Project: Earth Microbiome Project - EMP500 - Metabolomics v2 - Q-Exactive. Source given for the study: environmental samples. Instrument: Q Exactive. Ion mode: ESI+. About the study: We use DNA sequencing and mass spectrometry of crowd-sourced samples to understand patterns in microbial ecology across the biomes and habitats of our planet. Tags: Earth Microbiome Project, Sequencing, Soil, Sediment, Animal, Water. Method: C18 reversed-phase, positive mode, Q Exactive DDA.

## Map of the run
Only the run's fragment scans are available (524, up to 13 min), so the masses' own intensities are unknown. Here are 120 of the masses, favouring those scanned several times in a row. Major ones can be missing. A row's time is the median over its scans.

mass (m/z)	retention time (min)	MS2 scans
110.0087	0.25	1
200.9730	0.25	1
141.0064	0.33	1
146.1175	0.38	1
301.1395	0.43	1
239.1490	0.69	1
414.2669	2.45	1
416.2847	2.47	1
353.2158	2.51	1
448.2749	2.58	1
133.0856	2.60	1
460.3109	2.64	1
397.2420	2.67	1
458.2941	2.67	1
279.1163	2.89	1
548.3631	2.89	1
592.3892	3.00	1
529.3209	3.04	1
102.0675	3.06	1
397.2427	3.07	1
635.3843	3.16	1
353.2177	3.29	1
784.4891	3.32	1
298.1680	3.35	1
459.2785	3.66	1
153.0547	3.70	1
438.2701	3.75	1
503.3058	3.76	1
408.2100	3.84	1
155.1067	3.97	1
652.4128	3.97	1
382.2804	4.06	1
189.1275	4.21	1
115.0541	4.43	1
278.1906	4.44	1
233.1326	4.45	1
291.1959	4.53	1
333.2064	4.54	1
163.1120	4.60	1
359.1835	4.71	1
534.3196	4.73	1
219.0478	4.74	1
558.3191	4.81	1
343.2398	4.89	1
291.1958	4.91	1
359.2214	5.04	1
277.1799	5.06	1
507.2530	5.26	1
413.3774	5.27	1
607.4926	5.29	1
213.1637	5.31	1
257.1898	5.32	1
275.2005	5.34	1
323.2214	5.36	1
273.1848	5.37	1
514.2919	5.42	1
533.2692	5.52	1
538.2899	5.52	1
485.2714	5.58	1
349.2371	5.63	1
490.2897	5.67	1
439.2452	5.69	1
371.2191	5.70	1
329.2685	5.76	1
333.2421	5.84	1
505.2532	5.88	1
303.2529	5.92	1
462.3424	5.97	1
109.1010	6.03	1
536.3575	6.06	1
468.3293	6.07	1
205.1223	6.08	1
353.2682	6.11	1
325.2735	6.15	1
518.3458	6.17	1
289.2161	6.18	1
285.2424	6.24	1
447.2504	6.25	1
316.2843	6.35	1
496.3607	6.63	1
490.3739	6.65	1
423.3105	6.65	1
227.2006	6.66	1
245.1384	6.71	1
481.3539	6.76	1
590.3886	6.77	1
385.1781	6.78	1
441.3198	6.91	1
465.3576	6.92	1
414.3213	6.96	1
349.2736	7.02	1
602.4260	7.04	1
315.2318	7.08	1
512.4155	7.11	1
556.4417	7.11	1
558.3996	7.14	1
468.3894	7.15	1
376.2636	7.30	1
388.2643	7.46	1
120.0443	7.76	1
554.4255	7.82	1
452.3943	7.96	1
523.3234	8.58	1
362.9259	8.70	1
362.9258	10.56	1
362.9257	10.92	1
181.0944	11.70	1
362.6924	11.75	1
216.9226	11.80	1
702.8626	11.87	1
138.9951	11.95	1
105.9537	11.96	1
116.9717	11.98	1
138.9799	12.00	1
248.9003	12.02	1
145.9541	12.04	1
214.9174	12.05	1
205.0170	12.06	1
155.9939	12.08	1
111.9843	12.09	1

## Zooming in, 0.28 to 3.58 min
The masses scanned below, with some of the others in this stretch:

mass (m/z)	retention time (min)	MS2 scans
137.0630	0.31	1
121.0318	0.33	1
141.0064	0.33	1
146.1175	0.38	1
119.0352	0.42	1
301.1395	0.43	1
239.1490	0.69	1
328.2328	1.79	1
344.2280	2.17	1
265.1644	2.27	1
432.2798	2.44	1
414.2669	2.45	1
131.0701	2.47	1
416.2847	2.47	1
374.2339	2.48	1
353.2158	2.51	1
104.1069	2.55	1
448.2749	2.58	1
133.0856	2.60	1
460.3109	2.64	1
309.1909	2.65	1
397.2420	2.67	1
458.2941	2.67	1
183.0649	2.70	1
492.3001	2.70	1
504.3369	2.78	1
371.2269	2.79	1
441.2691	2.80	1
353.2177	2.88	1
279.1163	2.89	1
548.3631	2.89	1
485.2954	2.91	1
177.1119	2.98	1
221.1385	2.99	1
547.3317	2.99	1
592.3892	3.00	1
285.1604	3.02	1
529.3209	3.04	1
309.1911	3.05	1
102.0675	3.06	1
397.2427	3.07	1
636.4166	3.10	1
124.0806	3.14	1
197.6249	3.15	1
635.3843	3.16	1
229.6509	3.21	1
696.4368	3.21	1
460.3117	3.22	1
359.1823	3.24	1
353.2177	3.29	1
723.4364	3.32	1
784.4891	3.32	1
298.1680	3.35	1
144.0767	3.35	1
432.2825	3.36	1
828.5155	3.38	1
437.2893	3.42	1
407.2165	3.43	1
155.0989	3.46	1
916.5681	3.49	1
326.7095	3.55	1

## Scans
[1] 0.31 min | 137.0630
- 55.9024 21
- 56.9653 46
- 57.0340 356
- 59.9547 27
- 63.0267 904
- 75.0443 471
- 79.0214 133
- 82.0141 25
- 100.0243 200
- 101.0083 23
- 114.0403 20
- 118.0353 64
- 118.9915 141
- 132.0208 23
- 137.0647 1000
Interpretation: Ranked ion formulas (unconfirmed): C5H13O2S+ 0.78. Top candidate: [M+H]+ of C5H12O2S. Low-mass fragments fit 75.0443 C3H7O2+.

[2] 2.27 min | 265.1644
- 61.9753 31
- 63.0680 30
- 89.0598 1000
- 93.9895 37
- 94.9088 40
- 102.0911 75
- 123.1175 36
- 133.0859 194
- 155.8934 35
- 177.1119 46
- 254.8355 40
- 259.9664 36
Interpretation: Best ion formula, uncertain: C12H25O6+. (p = 0.89) Likely class: Organooxygen compounds.

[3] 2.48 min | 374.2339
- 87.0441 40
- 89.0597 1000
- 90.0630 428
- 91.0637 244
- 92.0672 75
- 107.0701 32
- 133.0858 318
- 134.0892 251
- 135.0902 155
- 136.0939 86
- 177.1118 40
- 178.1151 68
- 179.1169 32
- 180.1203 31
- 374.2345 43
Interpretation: Low-mass fragments fit 133.0858 C6H13O3+, 89.0597 C4H9O2+. Possible markers: 133.0858 (polyethylene glycol unit), 89.0597 (polyethylene glycol unit).

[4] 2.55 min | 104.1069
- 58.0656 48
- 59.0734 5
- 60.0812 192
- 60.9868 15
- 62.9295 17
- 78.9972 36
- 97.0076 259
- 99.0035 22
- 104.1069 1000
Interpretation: Assigned product ions: 60.0812 C3H10N+, 58.0656 C3H8N+. Composition C5H14NO+; not identified further.

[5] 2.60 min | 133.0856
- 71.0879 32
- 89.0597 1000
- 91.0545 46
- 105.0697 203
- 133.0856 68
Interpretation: Composition C6H13O3+; not identified further. (p = 0.99)

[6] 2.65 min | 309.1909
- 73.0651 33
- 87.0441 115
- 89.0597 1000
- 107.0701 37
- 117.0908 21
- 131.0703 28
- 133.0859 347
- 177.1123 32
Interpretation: Assigned product ions: 133.0859 C6H13O3+, 89.0597 C4H9O2+, 87.0441 C4H7O2+. Ion C14H29O7+, likely [M+H]+ of C14H28O7; structure open. (p = 0.91).
Ranked candidates: 21-Crown-7, C1COCCOCCOCCOCCOCCOCCO1 as [M+H]+ (41%); heptaethylene glycol, OCCOCCOCCOCCOCCOCCOCCO as [M+H-H2O]+ (40%); none of these (19%)

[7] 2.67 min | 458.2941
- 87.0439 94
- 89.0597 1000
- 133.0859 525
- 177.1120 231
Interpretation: Peaks explained: 177.1120 C8H17O4+, 133.0859 C6H13O3+, 89.0597 C4H9O2+, 87.0439 C4H7O2+. Ion C20H44NO10+, likely [M+NH4]+ of C20H40O10; structure open. (p = 0.92). Likely class: Organooxygen compounds.
Ranked candidates: 1,4,7,10,13,16,19,22,25,28-decaoxacyclotriacontane, C1COCCOCCOCCOCCOCCOCCOCCOCCOCCO1 as [M+NH4]+ (15%); NCCOCCOCCOCCOCCOCCOCCOCCOCCOCCO as [M+H]+ (11%); C=COCCOCCOCCOCCOCCOCCOCCOCCOCCO as [M+NH4]+ (in silico) (8%); none of these (66%)

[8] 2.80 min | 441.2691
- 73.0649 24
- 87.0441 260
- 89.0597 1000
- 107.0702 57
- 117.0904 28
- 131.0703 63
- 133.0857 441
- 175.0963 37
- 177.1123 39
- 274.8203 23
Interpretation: Fragment formulas: 133.0857 C6H13O3+, 89.0597 C4H9O2+. Composition C20H41O10+; not identified further. (p = 1.00). Likely class: Organooxygen compounds.
Ranked candidates: decaethylene glycol, OCCOCCOCCOCCOCCOCCOCCOCCOCCOCCO as [M+H-H2O]+ (20%); CCOCCOCCOCCOCCOCCOCCOCCOCCC(=O)OC as [M+H]+ (10%); C=COCCOCCOCCOCCOCCOCCOCCOCCOCCO as [M+H]+ (in silico) (7%); 1,4,7,10,13,16,19,22,25,28-decaoxacyclotriacontane, C1COCCOCCOCCOCCOCCOCCOCCOCCOCCO1 as [M+H]+ (5%); none of these (58%)

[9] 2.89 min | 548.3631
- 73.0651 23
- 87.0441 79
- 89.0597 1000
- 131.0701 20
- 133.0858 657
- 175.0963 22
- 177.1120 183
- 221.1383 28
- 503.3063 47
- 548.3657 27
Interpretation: Ion C24H54NO12+, likely [M+NH4]+ of C24H50O12; structure open. (p = 0.95). Likely class: Organooxygen compounds.
Ranked candidates for C24H50O12 [M+NH4]+: CCOCCOCCOCCOCCOCCOCCOCCOCCOCCOCCOCCO (in silico) (13%); none of these (87%)

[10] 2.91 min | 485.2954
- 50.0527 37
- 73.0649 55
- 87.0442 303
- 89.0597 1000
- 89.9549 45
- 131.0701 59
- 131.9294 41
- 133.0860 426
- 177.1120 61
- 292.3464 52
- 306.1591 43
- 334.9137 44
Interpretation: Assigned product ions: 177.1120 C8H17O4+, 133.0860 C6H13O3+, 131.0701 C6H11O3+, 89.0597 C4H9O2+, 87.0442 C4H7O2+, 73.0649 C4H9O+. Composition C22H45O11+; not identified further. (p = 0.97)

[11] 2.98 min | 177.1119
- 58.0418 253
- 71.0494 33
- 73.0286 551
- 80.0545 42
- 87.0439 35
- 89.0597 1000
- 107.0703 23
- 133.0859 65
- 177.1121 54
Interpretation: Peaks explained: 133.0859 C6H13O3+, 89.0597 C4H9O2+, 73.0286 C3H5O2+. Composition C8H17O4+; not identified further. (p = 1.00)

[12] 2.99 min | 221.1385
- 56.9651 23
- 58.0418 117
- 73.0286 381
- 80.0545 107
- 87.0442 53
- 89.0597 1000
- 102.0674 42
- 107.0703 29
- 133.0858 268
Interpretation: [M+H]+ of C10H20O5; best candidate, uncertain: 15-Crown-5, C1COCCOCCOCCOCCO1. (p = 0.67). Likely class: Organooxygen compounds.
Ranked candidates: 15-Crown-5, C1COCCOCCOCCOCCO1 as [M+H]+ (67%); pentaethylene glycol, OCCOCCOCCOCCOCCO as [M+H-H2O]+ (4%); none of these (29%)

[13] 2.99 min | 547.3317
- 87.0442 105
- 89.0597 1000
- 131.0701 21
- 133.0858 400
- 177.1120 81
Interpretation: Assigned ions: 177.1120 C8H17O4+, 133.0858 C6H13O3+, 89.0597 C4H9O2+, 87.0442 C4H7O2+. [M+H]+ of C24H50O13, probably dodecaethylene glycol, OCCOCCOCCOCCOCCOCCOCCOCCOCCOCCOCCOCCO. (p = 0.84). Likely class: Organooxygen compounds.
Ranked candidates for C24H50O13 [M+H]+: dodecaethylene glycol, OCCOCCOCCOCCOCCOCCOCCOCCOCCOCCOCCOCCO (84%); none of these (16%)

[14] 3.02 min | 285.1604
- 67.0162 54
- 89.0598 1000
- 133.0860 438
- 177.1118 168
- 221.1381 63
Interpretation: Low-mass fragments fit 89.0598 C4H9O2+. Possible markers: 89.0598 (polyethylene glycol unit).

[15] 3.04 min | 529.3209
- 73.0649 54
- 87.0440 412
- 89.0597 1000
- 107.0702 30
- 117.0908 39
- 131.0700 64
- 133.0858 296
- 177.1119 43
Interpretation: Appears at about the same time as scan 13, and the two masses fit one molecule, C24H50O13, as [M+H]+ there and [M+H-H2O]+ here. The ion is then C24H49O12+.
Ranked candidates: dodecaethylene glycol, OCCOCCOCCOCCOCCOCCOCCOCCOCCOCCOCCOCCO as [M+H-H2O]+ (25%); C=COCCOCCOCCOCCOCCOCCOCCOCCOCCOCCOCCO as [M+H]+ (23%); CCOCCOCCOCCOCCOCCOCCOCCOCCOCCOCCC(=O)OC as [M+H]+ (9%); 18-Crown-6, C1COCCOCCOCCOCCOCCO1 as [2M+H]+ (4%); C1COCCOCCOCCOCCOCCOCCOCCOCCOCCOCCOCCO1 as [M+H]+ (3%); none of these (36%)

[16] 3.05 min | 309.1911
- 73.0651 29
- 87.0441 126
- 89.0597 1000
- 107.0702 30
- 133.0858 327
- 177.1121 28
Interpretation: Ion C14H29O7+, likely [M+H]+ of C14H28O7; structure open. (p = 0.91).
Ranked candidates: 21-Crown-7, C1COCCOCCOCCOCCOCCOCCO1 as [M+H]+ (41%); heptaethylene glycol, OCCOCCOCCOCCOCCOCCOCCO as [M+H-H2O]+ (40%); none of these (19%)

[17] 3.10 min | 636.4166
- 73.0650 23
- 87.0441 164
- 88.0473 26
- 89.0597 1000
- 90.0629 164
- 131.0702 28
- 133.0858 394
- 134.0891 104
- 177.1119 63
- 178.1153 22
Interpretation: Peaks explained: 177.1119 C8H17O4+, 133.0858 C6H13O3+, 89.0597 C4H9O2+, 87.0441 C4H7O2+. Ion C28H62NO14+, likely [M+NH4]+ of C28H58O14; structure open. (p = 0.93). Likely class: Organooxygen compounds.
Ranked candidates for C28H58O14 [M+NH4]+: CCOCCOCCOCCOCCOCCOCCOCCOCCOCCOCCOCCOCCOCCO (19%); OCCOCCOCCOCCOCCOCCOCCCCOCCOCCOCCOCCOCCOCCO (in silico) (13%); none of these (68%)

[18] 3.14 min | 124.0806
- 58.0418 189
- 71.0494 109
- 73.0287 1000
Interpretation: Not annotated.

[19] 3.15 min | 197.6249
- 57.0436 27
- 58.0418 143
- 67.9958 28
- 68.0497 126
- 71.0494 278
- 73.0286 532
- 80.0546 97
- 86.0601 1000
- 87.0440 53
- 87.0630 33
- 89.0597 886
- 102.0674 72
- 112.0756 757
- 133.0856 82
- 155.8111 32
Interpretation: No annotation.

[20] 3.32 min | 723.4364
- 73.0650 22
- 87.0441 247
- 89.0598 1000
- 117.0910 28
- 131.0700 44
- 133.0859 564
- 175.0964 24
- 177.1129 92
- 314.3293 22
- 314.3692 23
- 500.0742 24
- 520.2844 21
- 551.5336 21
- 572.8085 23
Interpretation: Assigned product ions: 177.1129 C8H17O4+, 133.0859 C6H13O3+, 89.0598 C4H9O2+, 87.0441 C4H7O2+. C32H66O17, seen as [M+H]+; assigned to HO-PEG16-OH, OCCOCCOCCOCCOCCOCCOCCOCCOCCOCCOCCOCCOCCOCCOCCOCCO. (p = 0.95). Likely class: Organooxygen compounds.
Ranked candidates for C32H66O17 [M+H]+: HO-PEG16-OH, OCCOCCOCCOCCOCCOCCOCCOCCOCCOCCOCCOCCOCCOCCOCCOCCO (95%); none of these (5%)

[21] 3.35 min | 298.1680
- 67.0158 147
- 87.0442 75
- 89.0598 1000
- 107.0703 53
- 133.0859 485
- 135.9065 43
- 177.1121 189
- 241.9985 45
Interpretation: Ranked ion formulas (unconfirmed): C12H28NO5S+ 0.74. Top candidate: [M+H]+ of C12H27NO5S. Low-mass fragments fit 133.0859 C6H13O3+, 107.0703 C4H11O3+, 89.0598 C4H9O2+, 87.0442 C4H7O2+. Possible markers: 133.0859 (polyethylene glycol unit), 89.0598 (polyethylene glycol unit).

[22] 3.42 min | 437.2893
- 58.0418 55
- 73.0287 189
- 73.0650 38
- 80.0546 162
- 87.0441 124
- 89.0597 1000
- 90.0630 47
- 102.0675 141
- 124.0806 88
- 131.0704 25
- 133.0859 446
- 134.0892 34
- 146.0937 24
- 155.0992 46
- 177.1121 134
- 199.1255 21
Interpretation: Ranked ion formulas (unconfirmed): C25H41O6+ 0.66. Low-mass fragments fit 133.0859 C6H13O3+, 89.0597 C4H9O2+, 87.0441 C4H7O2+, 73.0287 C3H5O2+. Possible markers: 133.0859 (polyethylene glycol unit), 89.0597 (polyethylene glycol unit).

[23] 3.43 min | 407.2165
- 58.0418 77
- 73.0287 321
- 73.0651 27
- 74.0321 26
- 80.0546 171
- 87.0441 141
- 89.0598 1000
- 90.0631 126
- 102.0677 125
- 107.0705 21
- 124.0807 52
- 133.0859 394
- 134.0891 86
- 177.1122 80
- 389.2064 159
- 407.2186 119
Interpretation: Ranked ion formulas (unconfirmed): C21H31N2O6+ 0.59. Top candidate: [M+H]+ of C21H30N2O6. Losses from the precursor: H2O to 389.2064. Low-mass fragments fit 133.0859 C6H13O3+, 89.0598 C4H9O2+, 87.0441 C4H7O2+, 73.0287 C3H5O2+. Possible markers: 133.0859 (polyethylene glycol unit), 89.0598 (polyethylene glycol unit).

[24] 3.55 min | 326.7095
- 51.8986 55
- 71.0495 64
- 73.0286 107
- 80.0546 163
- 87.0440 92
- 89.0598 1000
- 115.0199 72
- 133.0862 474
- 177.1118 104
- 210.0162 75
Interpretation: Low-mass fragments fit 89.0598 C4H9O2+, 87.0440 C4H7O2+, 73.0286 C3H5O2+, 71.0495 C4H7O+. Possible markers: 89.0598 (polyethylene glycol unit).

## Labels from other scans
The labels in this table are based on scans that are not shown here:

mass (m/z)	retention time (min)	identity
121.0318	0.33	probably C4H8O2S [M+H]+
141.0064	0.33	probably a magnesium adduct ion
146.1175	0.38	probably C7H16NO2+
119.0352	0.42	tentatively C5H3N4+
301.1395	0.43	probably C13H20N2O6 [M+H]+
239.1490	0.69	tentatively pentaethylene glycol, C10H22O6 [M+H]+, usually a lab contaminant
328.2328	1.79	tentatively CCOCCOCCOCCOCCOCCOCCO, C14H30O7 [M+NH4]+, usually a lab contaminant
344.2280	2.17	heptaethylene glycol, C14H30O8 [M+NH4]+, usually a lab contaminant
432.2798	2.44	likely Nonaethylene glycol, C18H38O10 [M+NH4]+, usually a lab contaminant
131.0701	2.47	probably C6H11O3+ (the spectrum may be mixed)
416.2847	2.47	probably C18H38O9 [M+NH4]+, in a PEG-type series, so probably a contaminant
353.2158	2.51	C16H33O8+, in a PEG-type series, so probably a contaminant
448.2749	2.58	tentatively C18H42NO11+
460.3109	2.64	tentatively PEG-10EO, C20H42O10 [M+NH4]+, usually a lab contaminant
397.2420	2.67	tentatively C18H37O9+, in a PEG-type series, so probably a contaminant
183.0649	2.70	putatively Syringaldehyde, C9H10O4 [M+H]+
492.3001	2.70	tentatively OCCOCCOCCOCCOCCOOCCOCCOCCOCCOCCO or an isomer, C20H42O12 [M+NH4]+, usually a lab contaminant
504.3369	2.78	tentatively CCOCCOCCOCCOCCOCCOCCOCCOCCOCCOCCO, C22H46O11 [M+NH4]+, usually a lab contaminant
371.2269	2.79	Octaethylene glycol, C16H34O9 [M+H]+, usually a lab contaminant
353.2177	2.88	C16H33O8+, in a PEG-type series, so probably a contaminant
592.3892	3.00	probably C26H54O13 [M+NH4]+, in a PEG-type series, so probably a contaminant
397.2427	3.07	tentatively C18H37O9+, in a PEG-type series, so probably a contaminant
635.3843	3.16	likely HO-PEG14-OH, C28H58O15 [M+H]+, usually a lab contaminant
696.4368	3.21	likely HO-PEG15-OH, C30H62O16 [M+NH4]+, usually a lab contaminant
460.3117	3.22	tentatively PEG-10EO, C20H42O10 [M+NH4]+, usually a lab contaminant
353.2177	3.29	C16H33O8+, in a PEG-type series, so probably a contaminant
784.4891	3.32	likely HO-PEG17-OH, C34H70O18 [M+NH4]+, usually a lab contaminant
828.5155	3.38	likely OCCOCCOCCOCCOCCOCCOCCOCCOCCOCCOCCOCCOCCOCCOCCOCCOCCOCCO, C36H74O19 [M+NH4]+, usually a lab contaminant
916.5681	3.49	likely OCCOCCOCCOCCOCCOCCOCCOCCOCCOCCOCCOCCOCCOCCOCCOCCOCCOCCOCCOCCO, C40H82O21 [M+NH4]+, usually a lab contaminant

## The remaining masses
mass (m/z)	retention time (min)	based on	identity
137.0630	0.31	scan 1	unknown
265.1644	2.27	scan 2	tentatively C12H25O6+, in a PEG-type series, so probably a contaminant
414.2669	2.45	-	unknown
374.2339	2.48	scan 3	unknown
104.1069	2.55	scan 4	probably C5H14NO+
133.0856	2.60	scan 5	C6H13O3+, in a PEG-type series, so probably a contaminant
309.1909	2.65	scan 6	probably C14H28O7 [M+H]+, in a PEG-type series, so probably a contaminant
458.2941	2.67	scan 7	probably C20H40O10 [M+NH4]+
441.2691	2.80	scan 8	C20H41O10+, in a PEG-type series, so probably a contaminant
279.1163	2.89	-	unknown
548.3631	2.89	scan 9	probably C24H50O12 [M+NH4]+, in a PEG-type series, so probably a contaminant
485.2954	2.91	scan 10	C22H45O11+, in a PEG-type series, so probably a contaminant
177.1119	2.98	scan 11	C8H17O4+, in a PEG-type series, so probably a contaminant
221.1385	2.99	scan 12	tentatively 15-Crown-5, C10H20O5 [M+H]+, usually a lab contaminant
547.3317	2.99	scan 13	likely dodecaethylene glycol, C24H50O13 [M+H]+, usually a lab contaminant
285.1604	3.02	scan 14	unknown
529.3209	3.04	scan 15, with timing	probably [M+H-H2O]+ of the molecule that gives 547.3317 (likely dodecaethylene glycol), usually a lab contaminant
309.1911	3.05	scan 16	probably C14H28O7 [M+H]+, in a PEG-type series, so probably a contaminant
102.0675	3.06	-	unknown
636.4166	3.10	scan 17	probably C28H58O14 [M+NH4]+, in a PEG-type series, so probably a contaminant
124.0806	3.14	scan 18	unknown
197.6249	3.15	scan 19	unknown
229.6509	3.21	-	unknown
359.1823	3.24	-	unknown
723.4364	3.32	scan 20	HO-PEG16-OH, C32H66O17 [M+H]+, usually a lab contaminant
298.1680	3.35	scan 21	unknown
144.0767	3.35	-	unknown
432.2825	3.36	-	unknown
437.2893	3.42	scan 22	unknown
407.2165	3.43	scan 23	unknown
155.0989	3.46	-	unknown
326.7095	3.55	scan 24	unknown

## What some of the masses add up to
- At 2.99 min, 2 masses probably come from one molecule, likely dodecaethylene glycol (C24H50O13), usually a lab contaminant: 547.3317 [M+H]+ and 529.3209 [M+H-H2O]+.